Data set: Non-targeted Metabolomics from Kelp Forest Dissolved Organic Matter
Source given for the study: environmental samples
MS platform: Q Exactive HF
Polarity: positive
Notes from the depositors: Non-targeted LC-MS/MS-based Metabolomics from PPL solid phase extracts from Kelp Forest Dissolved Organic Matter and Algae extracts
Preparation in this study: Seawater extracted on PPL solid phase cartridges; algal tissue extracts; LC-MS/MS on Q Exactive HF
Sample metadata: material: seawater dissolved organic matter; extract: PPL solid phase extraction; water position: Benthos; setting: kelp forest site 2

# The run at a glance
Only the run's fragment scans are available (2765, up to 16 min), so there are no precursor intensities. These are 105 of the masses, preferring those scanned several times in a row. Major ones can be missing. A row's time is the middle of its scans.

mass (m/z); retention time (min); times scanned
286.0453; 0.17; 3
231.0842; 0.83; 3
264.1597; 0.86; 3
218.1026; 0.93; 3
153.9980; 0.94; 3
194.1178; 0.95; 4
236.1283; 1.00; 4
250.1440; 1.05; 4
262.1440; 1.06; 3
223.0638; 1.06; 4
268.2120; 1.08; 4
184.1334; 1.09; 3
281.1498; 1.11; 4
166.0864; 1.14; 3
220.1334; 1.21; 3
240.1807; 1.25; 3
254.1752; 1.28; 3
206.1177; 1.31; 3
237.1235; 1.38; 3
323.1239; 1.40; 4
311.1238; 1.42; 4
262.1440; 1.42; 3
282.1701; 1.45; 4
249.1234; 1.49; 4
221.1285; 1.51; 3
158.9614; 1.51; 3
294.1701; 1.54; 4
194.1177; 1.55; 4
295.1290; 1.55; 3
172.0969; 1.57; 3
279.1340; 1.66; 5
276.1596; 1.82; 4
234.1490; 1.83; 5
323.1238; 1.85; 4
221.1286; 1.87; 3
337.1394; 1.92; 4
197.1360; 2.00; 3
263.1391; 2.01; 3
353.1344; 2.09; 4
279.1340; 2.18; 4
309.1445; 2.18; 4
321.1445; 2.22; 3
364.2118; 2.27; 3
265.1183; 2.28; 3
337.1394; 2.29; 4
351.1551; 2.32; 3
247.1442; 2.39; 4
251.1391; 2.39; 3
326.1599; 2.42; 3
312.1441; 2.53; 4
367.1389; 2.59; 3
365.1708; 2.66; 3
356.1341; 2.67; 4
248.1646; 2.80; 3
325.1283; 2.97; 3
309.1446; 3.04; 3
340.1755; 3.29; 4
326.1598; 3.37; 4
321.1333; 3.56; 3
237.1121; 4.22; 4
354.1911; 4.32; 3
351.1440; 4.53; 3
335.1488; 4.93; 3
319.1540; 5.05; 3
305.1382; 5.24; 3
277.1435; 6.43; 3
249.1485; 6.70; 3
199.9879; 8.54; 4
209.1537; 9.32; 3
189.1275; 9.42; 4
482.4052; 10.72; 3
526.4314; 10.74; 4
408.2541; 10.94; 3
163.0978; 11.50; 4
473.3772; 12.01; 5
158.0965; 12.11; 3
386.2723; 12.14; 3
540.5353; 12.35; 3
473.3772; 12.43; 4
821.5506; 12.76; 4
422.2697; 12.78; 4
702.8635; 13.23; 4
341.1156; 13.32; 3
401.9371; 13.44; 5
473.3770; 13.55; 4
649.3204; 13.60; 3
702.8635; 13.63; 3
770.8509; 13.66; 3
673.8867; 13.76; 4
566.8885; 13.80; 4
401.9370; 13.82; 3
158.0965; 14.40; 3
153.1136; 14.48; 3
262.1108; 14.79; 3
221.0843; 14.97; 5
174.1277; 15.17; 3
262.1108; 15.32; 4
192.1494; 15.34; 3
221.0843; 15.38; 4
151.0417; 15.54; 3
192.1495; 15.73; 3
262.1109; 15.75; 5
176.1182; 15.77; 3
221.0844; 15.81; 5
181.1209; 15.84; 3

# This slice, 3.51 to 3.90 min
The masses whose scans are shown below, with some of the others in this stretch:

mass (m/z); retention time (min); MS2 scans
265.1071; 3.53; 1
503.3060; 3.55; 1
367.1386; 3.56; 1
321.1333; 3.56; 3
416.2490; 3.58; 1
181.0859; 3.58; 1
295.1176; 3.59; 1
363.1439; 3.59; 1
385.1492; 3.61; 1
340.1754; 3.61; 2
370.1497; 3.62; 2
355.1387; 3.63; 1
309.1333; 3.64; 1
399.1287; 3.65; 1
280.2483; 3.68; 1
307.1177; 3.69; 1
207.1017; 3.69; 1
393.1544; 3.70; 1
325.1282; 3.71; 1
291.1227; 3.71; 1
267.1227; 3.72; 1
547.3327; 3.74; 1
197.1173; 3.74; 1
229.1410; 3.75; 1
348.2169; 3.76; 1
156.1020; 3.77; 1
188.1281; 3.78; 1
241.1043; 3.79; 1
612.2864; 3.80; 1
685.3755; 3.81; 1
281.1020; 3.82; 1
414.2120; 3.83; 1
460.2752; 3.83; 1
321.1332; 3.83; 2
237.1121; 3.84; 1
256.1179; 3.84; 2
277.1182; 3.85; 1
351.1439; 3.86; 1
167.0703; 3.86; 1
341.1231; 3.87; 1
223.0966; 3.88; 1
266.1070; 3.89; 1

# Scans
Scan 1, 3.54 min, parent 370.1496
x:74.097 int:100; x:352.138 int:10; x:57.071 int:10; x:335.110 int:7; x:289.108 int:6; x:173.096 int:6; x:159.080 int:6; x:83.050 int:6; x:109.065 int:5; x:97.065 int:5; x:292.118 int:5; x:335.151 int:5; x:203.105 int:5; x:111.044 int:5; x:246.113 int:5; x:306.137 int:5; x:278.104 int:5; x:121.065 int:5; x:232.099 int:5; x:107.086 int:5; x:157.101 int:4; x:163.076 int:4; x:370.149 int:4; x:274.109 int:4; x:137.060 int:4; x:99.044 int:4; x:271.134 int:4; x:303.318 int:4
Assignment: Best ion formula, uncertain: C17H24NO8+. Estimated probability 0.62.
Peaks: m/z 57.071 C4H9+; m/z 74.097 C4H12N+; m/z 83.050 C5H7O+; m/z 97.065 C6H9O+; m/z 99.044 C5H7O2+; m/z 107.086 C8H11+; m/z 109.065 C7H9O+; m/z 111.044 C6H7O2+; m/z 121.065 C8H9O+; m/z 137.060 C8H9O2+; m/z 157.101 C12H13+; m/z 159.080 C11H11O+; m/z 163.076 C10H11O2+; m/z 173.096 C12H13O+; m/z 246.113 C14H16NO3+; m/z 274.109 C15H16NO4+; m/z 289.108 C16H17O5+; m/z 370.149 C17H24NO8+ (precursor)

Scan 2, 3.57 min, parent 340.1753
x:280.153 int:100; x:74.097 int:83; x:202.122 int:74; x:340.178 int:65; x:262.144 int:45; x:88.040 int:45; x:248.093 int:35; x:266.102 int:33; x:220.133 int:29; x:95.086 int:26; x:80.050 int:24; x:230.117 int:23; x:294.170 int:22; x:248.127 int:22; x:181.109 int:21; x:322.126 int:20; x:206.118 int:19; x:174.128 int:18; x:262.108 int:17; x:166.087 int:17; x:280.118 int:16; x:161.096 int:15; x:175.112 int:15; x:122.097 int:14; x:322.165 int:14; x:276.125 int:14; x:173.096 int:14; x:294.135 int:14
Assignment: Ion C17H26NO6+, likely [M+H]+ of C17H25NO6; structure open. Estimated probability 0.88. Likely class: Carboxylic acids and derivatives.
Peaks: m/z 74.097 C4H12N+; m/z 80.050 C5H6N+; m/z 88.040 C3H6NO2+; m/z 95.086 C7H11+; m/z 122.097 C8H12N+; m/z 161.096 C11H13O+; m/z 166.087 C9H12NO2+; m/z 173.096 C12H13O+; m/z 174.128 C12H16N+; m/z 175.112 C12H15O+; m/z 202.122 C13H16NO+; m/z 206.118 C12H16NO2+; m/z 220.133 C13H18NO2+; m/z 262.108 C14H16NO4+; m/z 262.144 C15H20NO3+; m/z 280.118 C14H18NO5+; m/z 294.135 C15H20NO5+; m/z 294.170 C16H24NO4+; m/z 322.165 C17H24NO5+; m/z 340.178 C17H26NO6+ (precursor)

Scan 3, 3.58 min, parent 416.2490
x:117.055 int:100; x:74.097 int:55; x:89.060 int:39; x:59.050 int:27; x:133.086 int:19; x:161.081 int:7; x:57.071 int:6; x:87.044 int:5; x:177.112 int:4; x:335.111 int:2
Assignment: Composition C17H38NO10+; not identified further. Estimated probability 0.93. Likely class: Carboxylic acids and derivatives.
Peaks: m/z 57.071 C4H9+; m/z 59.050 C3H7O+; m/z 87.044 C4H7O2+; m/z 89.060 C4H9O2+; m/z 117.055 C5H9O3+; m/z 133.086 C6H13O3+; m/z 161.081 C7H13O4+

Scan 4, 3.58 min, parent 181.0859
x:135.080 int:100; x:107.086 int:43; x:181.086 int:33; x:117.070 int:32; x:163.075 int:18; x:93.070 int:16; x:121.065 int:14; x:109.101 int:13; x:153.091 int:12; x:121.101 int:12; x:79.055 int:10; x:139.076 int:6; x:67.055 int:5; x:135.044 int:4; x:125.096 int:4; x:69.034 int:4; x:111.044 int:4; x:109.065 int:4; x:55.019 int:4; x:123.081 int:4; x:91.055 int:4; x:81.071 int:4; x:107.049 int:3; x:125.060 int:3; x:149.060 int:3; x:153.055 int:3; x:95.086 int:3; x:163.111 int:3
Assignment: Composition C10H13O3+; not identified further. Estimated probability 1.00.
Peaks: m/z 67.055 C5H7+; m/z 79.055 C6H7+; m/z 93.070 C7H9+; m/z 107.086 C8H11+; m/z 109.101 C8H13+; m/z 117.070 C9H9+; m/z 121.065 C8H9O+; m/z 135.044 C8H7O2+; m/z 135.080 C9H11O+; m/z 139.076 C8H11O2+; m/z 153.091 C9H13O2+; m/z 163.075 C10H11O2+; m/z 181.086 C10H13O3+ (precursor)

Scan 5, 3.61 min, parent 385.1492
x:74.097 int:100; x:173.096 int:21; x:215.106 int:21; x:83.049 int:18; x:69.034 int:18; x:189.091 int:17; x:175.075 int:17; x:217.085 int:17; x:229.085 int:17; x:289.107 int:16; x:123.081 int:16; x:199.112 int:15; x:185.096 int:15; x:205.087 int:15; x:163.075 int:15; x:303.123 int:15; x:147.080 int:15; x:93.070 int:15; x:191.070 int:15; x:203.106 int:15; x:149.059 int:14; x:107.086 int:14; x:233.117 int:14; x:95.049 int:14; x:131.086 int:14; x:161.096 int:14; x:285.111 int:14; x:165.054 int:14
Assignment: Best ion formula, uncertain: C18H25O9+. Estimated probability 0.57.
Peaks: m/z 69.034 C4H5O+; m/z 83.049 C5H7O+; m/z 93.070 C7H9+; m/z 95.049 C6H7O+; m/z 107.086 C8H11+; m/z 123.081 C8H11O+; m/z 131.086 C10H11+; m/z 147.080 C10H11O+; m/z 149.059 C9H9O2+; m/z 161.096 C11H13O+; m/z 163.075 C10H11O2+; m/z 165.054 C9H9O3+; m/z 173.096 C12H13O+; m/z 175.075 C11H11O2+; m/z 189.091 C12H13O2+; m/z 191.070 C11H11O3+; m/z 199.112 C14H15O+; m/z 205.087 C12H13O3+; m/z 215.106 C14H15O2+; m/z 233.117 C14H17O3+; m/z 289.107 C16H17O5+; m/z 303.123 C17H19O5+

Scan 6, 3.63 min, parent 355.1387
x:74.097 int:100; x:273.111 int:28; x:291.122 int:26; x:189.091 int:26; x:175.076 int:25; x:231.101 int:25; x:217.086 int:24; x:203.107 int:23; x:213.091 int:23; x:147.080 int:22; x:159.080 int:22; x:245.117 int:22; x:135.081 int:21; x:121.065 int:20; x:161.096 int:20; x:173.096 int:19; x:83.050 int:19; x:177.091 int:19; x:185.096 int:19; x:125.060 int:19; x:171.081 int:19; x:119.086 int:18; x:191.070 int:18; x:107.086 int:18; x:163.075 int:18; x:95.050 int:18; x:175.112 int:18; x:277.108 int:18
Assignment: Ion C17H23O8+, likely [M+H]+ of C17H22O8; structure open. Estimated probability 0.91.
Peaks: m/z 83.050 C5H7O+; m/z 95.050 C6H7O+; m/z 107.086 C8H11+; m/z 119.086 C9H11+; m/z 121.065 C8H9O+; m/z 125.060 C7H9O2+; m/z 135.081 C9H11O+; m/z 147.080 C10H11O+; m/z 159.080 C11H11O+; m/z 161.096 C11H13O+; m/z 163.075 C10H11O2+; m/z 171.081 C12H11O+; m/z 173.096 C12H13O+; m/z 175.076 C11H11O2+; m/z 175.112 C12H15O+; m/z 177.091 C11H13O2+; m/z 185.096 C13H13O+; m/z 189.091 C12H13O2+; m/z 191.070 C11H11O3+; m/z 203.107 C13H15O2+; m/z 213.091 C14H13O2+; m/z 217.086 C13H13O3+; m/z 245.117 C15H17O3+; m/z 277.108 C15H17O5+

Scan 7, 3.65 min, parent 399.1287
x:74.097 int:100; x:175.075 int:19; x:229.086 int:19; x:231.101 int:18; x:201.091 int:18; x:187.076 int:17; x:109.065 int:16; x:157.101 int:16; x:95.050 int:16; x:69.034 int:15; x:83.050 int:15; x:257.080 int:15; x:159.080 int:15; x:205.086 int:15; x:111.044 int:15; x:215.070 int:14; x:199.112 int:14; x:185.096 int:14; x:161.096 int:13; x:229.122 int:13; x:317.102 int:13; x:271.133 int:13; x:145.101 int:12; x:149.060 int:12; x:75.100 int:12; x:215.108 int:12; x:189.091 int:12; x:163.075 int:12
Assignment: Ion C18H23O10+, likely [M+H]+ of C18H22O10; structure open. Estimated probability 0.72.
Peaks: m/z 69.034 C4H5O+; m/z 83.050 C5H7O+; m/z 95.050 C6H7O+; m/z 109.065 C7H9O+; m/z 111.044 C6H7O2+; m/z 145.101 C11H13+; m/z 149.060 C9H9O2+; m/z 157.101 C12H13+; m/z 159.080 C11H11O+; m/z 161.096 C11H13O+; m/z 163.075 C10H11O2+; m/z 175.075 C11H11O2+; m/z 185.096 C13H13O+; m/z 187.076 C12H11O2+; m/z 189.091 C12H13O2+; m/z 199.112 C14H15O+; m/z 201.091 C13H13O2+; m/z 205.086 C12H13O3+; m/z 215.070 C13H11O3+; m/z 215.108 C14H15O2+; m/z 229.086 C14H13O3+; m/z 229.122 C15H17O2+; m/z 231.101 C14H15O3+; m/z 317.102 C17H17O6+

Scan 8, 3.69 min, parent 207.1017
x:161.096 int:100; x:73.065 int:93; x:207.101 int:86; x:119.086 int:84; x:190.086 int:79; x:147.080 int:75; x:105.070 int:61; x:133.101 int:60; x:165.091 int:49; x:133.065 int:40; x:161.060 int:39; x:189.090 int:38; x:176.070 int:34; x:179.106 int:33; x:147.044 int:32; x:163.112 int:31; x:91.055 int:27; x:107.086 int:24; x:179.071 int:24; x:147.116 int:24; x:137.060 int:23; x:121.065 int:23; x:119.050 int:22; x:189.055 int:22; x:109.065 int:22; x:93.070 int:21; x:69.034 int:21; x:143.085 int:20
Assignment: Composition C12H15O3+; not identified further. Estimated probability 1.00.
Peaks: m/z 69.034 C4H5O+; m/z 73.065 C4H9O+; m/z 91.055 C7H7+; m/z 93.070 C7H9+; m/z 105.070 C8H9+; m/z 107.086 C8H11+; m/z 109.065 C7H9O+; m/z 119.050 C8H7O+; m/z 119.086 C9H11+; m/z 121.065 C8H9O+; m/z 133.065 C9H9O+; m/z 133.101 C10H13+; m/z 137.060 C8H9O2+; m/z 143.085 C11H11+; m/z 147.044 C9H7O2+; m/z 147.080 C10H11O+; m/z 161.060 C10H9O2+; m/z 161.096 C11H13O+; m/z 163.112 C11H15O+; m/z 165.091 C10H13O2+; m/z 179.071 C10H11O3+; m/z 207.101 C12H15O3+ (precursor)

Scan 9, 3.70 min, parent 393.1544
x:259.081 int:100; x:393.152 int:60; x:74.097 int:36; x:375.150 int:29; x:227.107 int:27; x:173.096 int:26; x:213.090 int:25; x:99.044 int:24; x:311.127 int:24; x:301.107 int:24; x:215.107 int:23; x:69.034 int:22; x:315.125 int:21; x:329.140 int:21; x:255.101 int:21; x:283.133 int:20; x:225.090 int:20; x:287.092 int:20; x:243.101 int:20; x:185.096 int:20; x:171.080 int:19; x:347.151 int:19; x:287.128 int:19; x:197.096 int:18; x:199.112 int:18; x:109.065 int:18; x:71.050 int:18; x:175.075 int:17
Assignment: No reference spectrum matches. Formula: undetermined. Losses from the precursor: CH2O2 + H2O to 329.140. By mass alone: 109.065 C7H9O+, 99.044 C5H7O2+, 74.097 C4H12N+, 71.050 C4H7O+, 69.034 C4H5O+.

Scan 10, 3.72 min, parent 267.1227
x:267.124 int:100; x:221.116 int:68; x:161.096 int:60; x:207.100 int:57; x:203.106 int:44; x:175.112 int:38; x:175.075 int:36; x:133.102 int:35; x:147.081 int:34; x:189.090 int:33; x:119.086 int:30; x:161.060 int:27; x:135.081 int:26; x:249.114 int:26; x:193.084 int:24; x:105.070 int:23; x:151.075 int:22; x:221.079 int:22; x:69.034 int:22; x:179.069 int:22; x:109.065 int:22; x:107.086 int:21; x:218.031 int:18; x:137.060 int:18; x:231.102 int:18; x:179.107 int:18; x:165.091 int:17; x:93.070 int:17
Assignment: Ion C14H19O5+, likely [M+H]+ of C14H18O5; structure open. Estimated probability 0.83.
Chance of each structure for C14H18O5 [M+H]+: CC1C(=O)OC2C(=O)C3(CCC(=O)O3)C(C)CCC12: 0.13; other: 0.87
Peaks: m/z 69.034 C4H5O+; m/z 93.070 C7H9+; m/z 105.070 C8H9+; m/z 107.086 C8H11+; m/z 109.065 C7H9O+; m/z 119.086 C9H11+; m/z 133.102 C10H13+; m/z 135.081 C9H11O+; m/z 137.060 C8H9O2+; m/z 147.081 C10H11O+; m/z 151.075 C9H11O2+; m/z 161.060 C10H9O2+; m/z 161.096 C11H13O+; m/z 165.091 C10H13O2+; m/z 175.075 C11H11O2+; m/z 175.112 C12H15O+; m/z 179.107 C11H15O2+; m/z 203.106 C13H15O2+; m/z 231.102 C14H15O3+; m/z 267.124 C14H19O5+ (precursor)

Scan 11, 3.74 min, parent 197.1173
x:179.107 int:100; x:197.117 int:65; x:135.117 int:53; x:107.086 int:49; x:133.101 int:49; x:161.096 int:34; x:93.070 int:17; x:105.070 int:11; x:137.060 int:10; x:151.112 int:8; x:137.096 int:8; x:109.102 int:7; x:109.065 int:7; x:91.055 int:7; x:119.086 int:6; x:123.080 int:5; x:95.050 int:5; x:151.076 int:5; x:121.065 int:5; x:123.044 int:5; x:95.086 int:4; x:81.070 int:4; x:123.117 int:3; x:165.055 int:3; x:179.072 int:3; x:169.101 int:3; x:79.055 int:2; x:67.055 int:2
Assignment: Neutral formula C11H16O3 ([M+H]+); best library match Loliolide, SMILES O=C1C=C2C(C)(C)CC(O)CC2(C)O1. Stereochemistry is not determined. Class: Benzofurans.
Peaks: m/z 79.055 C6H7+; m/z 81.070 C6H9+; m/z 91.055 C7H7+; m/z 93.070 C7H9+; m/z 95.050 C6H7O+; m/z 95.086 C7H11+; m/z 105.070 C8H9+; m/z 107.086 C8H11+; m/z 109.065 C7H9O+; m/z 109.102 C8H13+; m/z 119.086 C9H11+; m/z 121.065 C8H9O+; m/z 123.044 C7H7O2+; m/z 123.080 C8H11O+; m/z 123.117 C9H15+; m/z 133.101 C10H13+; m/z 135.117 C10H15+; m/z 137.060 C8H9O2+; m/z 137.096 C9H13O+; m/z 151.076 C9H11O2+; m/z 151.112 C10H15O+; m/z 161.096 C11H13O+; m/z 179.107 C11H15O2+; m/z 197.117 C11H17O3+ (precursor)

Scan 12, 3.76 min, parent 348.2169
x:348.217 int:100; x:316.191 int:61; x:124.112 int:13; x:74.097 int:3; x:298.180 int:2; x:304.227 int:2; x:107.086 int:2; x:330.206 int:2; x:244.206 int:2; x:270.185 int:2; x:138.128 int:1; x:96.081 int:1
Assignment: Ion C20H30NO4+, likely [M+H]+ of C20H29NO4; structure open. Estimated probability 0.87.
Peaks: m/z 74.097 C4H12N+; m/z 124.112 C8H14N+; m/z 316.191 C19H26NO3+; m/z 348.217 C20H30NO4+ (precursor)

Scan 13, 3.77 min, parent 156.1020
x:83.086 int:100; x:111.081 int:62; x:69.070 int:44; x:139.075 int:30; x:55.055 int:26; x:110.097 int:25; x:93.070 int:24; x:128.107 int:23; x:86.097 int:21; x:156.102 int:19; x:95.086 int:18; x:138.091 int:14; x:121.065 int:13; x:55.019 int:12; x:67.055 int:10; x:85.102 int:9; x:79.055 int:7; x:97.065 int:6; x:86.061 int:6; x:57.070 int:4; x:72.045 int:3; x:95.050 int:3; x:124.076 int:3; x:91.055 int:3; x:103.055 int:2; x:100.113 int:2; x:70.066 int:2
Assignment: Composition C8H14NO2+; not identified further. Estimated probability 1.00.
Peaks: m/z 55.019 C3H3O+; m/z 55.055 C4H7+; m/z 57.070 C4H9+; m/z 67.055 C5H7+; m/z 69.070 C5H9+; m/z 79.055 C6H7+; m/z 83.086 C6H11+; m/z 85.102 C6H13+; m/z 86.061 C4H8NO+; m/z 86.097 C5H12N+; m/z 93.070 C7H9+; m/z 95.086 C7H11+; m/z 97.065 C6H9O+; m/z 110.097 C7H12N+; m/z 111.081 C7H11O+; m/z 121.065 C8H9O+; m/z 128.107 C7H14NO+; m/z 138.091 C8H12NO+; m/z 139.075 C8H11O2+; m/z 156.102 C8H14NO2+ (precursor)

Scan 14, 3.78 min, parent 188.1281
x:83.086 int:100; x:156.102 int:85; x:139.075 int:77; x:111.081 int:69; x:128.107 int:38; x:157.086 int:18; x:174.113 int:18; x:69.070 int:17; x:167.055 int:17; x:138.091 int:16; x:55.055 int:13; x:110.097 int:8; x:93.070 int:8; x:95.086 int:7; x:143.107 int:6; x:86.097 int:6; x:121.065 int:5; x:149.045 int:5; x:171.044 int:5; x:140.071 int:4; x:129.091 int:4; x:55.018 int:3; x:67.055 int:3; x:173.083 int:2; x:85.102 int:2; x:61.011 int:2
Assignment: Ion C9H18NO3+, likely [M+H]+ of C9H17NO3; structure open. Estimated probability 0.92. Likely class: Fatty Acyls.
Chance of each structure for C9H17NO3 [M+H]+: methyl 8-amino-8-oxooctanoate, COC(=O)CCCCCCC(N)=O: 0.35; 9-amino-9-oxononanoic acid, NC(=O)CCCCCCCC(=O)O: 0.04; other: 0.61
Peaks: m/z 55.055 C4H7+; m/z 69.070 C5H9+; m/z 83.086 C6H11+; m/z 86.097 C5H12N+; m/z 93.070 C7H9+; m/z 95.086 C7H11+; m/z 110.097 C7H12N+; m/z 111.081 C7H11O+; m/z 121.065 C8H9O+; m/z 128.107 C7H14NO+; m/z 138.091 C8H12NO+; m/z 139.075 C8H11O2+; m/z 143.107 C8H15O2+; m/z 156.102 C8H14NO2+; m/z 157.086 C8H13O3+; m/z 174.113 C8H16NO3+

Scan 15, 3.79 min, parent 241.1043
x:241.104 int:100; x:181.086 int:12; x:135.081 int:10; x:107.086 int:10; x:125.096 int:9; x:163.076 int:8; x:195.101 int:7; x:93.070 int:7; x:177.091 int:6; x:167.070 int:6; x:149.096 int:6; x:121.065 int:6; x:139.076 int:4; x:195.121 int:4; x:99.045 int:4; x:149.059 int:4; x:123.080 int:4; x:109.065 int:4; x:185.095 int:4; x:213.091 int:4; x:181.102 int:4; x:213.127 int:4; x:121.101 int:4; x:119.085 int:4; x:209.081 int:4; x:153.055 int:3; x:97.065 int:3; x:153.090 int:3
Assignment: Ion C10H18NaO5+, likely [M+Na]+ of C10H18O5; structure open. This ion alone may not settle the call. Estimated probability 0.78.
Peaks: m/z 93.070 C7H9+; m/z 97.065 C6H9O+; m/z 99.045 C5H7O2+; m/z 107.086 C8H11+; m/z 109.065 C7H9O+; m/z 119.085 C9H11+; m/z 121.065 C8H9O+; m/z 121.101 C9H13+; m/z 123.080 C8H11O+; m/z 125.096 C8H13O+; m/z 135.081 C9H11O+; m/z 139.076 C8H11O2+; m/z 149.059 C9H9O2+; m/z 149.096 C10H13O+; m/z 153.055 C8H9O3+; m/z 163.076 C10H11O2+; m/z 167.070 C9H11O3+; m/z 181.086 C10H13O3+; m/z 241.104 C10H18NaO5+ (precursor)

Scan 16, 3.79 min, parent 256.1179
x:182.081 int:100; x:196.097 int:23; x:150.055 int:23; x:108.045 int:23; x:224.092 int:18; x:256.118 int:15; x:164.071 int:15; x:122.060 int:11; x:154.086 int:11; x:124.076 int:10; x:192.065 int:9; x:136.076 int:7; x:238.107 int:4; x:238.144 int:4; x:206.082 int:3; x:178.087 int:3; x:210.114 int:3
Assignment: Composition C12H18NO5+; not identified further. Estimated probability 1.00.
Peaks: m/z 108.045 C6H6NO+; m/z 122.060 C7H8NO+; m/z 124.076 C7H10NO+; m/z 136.076 C8H10NO+; m/z 150.055 C8H8NO2+; m/z 154.086 C8H12NO2+; m/z 164.071 C9H10NO2+; m/z 182.081 C9H12NO3+; m/z 192.065 C10H10NO3+; m/z 196.097 C10H14NO3+; m/z 224.092 C11H14NO4+; m/z 256.118 C12H18NO5+ (precursor)

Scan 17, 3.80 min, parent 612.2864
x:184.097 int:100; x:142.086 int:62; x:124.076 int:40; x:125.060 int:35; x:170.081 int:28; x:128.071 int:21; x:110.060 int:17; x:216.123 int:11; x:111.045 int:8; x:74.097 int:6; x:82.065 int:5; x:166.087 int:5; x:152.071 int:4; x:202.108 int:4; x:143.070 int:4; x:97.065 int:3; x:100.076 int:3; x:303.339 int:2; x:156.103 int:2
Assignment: Best ion formula, uncertain: C26H46NO15+. Estimated probability 0.78. Likely class: Organooxygen compounds.
Peaks: m/z 74.097 C4H12N+; m/z 82.065 C5H8N+; m/z 110.060 C6H8NO+; m/z 111.045 C6H7O2+; m/z 124.076 C7H10NO+; m/z 125.060 C7H9O2+; m/z 128.071 C6H10NO2+; m/z 142.086 C7H12NO2+; m/z 152.071 C8H10NO2+; m/z 166.087 C9H12NO2+; m/z 170.081 C8H12NO3+; m/z 184.097 C9H14NO3+; m/z 216.123 C10H18NO4+

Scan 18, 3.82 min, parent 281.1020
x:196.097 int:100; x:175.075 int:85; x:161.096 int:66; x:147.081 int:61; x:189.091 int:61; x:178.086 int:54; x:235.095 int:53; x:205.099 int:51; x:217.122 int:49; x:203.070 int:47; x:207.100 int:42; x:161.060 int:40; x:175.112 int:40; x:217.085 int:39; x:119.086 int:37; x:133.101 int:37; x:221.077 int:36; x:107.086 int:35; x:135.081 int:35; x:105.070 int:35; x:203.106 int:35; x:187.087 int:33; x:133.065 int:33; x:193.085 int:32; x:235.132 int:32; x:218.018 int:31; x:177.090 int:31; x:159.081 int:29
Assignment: Ion C14H17O6+, likely [M+H]+ of C14H16O6; structure open. Estimated probability 0.81.
Chance of each structure for C14H16O6 [M+H]+: CC12COC(=O)C1(O)C1CC3(CC(=O)O1)C2=CCC3O: 0.12; CC12OC3(C)C4C(=O)OC1C1(C)OC4(C)C3C(=O)OC21: 0.05; CC12OC3(C)C4OC(=O)C1C1(C)OC4(C)C3C(=O)OC21: 0.05; other: 0.78
Peaks: m/z 105.070 C8H9+; m/z 107.086 C8H11+; m/z 119.086 C9H11+; m/z 133.065 C9H9O+; m/z 133.101 C10H13+; m/z 135.081 C9H11O+; m/z 147.081 C10H11O+; m/z 159.081 C11H11O+; m/z 161.060 C10H9O2+; m/z 161.096 C11H13O+; m/z 175.075 C11H11O2+; m/z 175.112 C12H15O+; m/z 189.091 C12H13O2+

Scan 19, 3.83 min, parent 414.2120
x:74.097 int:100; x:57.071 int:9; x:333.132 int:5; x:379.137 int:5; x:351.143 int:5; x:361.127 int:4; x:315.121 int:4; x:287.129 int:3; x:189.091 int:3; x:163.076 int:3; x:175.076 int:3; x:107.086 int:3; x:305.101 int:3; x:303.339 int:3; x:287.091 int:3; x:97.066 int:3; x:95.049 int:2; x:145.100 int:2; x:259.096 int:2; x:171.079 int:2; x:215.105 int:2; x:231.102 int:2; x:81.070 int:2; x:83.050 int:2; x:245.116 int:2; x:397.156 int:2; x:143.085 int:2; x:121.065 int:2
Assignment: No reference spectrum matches. Formula candidates: C20H32NO8+ 0.52. By mass alone: 74.097 C4H12N+.

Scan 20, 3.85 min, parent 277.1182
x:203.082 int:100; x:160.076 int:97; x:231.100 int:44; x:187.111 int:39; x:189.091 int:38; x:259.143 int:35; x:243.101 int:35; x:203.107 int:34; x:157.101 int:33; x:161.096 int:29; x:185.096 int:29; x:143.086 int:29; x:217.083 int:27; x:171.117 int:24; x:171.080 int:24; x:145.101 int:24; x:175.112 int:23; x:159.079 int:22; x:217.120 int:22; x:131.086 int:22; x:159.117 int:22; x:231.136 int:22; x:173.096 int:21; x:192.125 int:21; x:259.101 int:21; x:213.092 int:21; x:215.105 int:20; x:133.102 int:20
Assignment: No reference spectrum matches. Formula: undetermined. By mass alone: 171.117 C13H15+, 159.117 C12H15+, 157.101 C12H13+, 145.101 C11H13+, 143.086 C11H11+, 133.102 C10H13+, 131.086 C10H11+.

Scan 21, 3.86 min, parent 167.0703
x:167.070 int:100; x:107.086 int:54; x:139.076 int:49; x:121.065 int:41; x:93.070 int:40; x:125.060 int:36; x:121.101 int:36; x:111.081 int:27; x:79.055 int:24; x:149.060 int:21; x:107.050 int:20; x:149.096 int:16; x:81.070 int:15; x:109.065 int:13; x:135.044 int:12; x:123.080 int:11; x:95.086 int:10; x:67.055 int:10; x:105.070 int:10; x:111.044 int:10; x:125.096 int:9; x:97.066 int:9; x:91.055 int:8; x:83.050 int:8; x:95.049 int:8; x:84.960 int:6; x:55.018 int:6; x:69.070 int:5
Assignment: Composition C9H11O3+; not identified further. Estimated probability 1.00.
Peaks: m/z 55.018 C3H3O+; m/z 67.055 C5H7+; m/z 69.070 C5H9+; m/z 79.055 C6H7+; m/z 81.070 C6H9+; m/z 83.050 C5H7O+; m/z 91.055 C7H7+; m/z 93.070 C7H9+; m/z 95.049 C6H7O+; m/z 95.086 C7H11+; m/z 97.066 C6H9O+; m/z 105.070 C8H9+; m/z 107.050 C7H7O+; m/z 109.065 C7H9O+; m/z 111.044 C6H7O2+; m/z 111.081 C7H11O+; m/z 121.065 C8H9O+; m/z 123.080 C8H11O+; m/z 125.060 C7H9O2+; m/z 135.044 C8H7O2+; m/z 139.076 C8H11O2+; m/z 149.060 C9H9O2+; m/z 167.070 C9H11O3+ (precursor)

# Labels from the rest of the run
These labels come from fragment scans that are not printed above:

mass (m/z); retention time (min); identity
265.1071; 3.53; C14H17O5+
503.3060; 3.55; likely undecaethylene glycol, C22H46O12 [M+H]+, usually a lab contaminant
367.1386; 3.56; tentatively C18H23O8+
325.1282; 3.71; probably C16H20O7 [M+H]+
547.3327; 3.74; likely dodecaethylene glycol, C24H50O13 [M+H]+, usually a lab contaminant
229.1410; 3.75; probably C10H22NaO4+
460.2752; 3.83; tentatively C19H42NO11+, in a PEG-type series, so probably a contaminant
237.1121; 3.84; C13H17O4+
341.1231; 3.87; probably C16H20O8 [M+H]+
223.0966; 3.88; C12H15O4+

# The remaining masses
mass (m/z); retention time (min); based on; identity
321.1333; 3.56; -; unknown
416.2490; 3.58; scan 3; C17H38NO10+, in a PEG-type series, so probably a contaminant
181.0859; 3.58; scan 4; C10H13O3+
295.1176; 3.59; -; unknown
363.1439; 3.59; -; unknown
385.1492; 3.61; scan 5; tentatively C18H25O9+
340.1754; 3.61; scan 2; probably C17H25NO6 [M+H]+
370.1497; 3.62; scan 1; tentatively C17H24NO8+
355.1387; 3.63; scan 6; probably C17H22O8 [M+H]+
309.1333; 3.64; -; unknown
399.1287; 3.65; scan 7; probably C18H22O10 [M+H]+
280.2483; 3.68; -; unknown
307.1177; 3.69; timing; probably [M+H-H2O]+ of the molecule that gives 325.1282 (C16H20O7)
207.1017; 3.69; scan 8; C12H15O3+
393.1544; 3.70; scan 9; unknown
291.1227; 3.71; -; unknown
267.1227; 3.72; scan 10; probably C14H18O5 [M+H]+
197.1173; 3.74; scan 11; putatively Loliolide, C11H16O3 [M+H]+
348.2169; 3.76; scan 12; probably C20H29NO4 [M+H]+
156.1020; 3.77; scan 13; C8H14NO2+
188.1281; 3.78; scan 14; probably C9H17NO3 [M+H]+
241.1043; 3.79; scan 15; probably C10H18O5 [M+Na]+
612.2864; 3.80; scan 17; tentatively C26H46NO15+
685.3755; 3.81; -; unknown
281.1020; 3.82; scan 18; probably C14H16O6 [M+H]+
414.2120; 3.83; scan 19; unknown
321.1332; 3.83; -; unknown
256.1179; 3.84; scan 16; C12H18NO5+
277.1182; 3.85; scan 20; unknown
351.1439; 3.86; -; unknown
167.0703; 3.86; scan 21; C9H11O3+
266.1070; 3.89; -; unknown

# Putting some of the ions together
- At 3.71 min, 2 masses probably come from one molecule, C16H20O7: 325.1282 [M+H]+ and 307.1177 [M+H-H2O]+.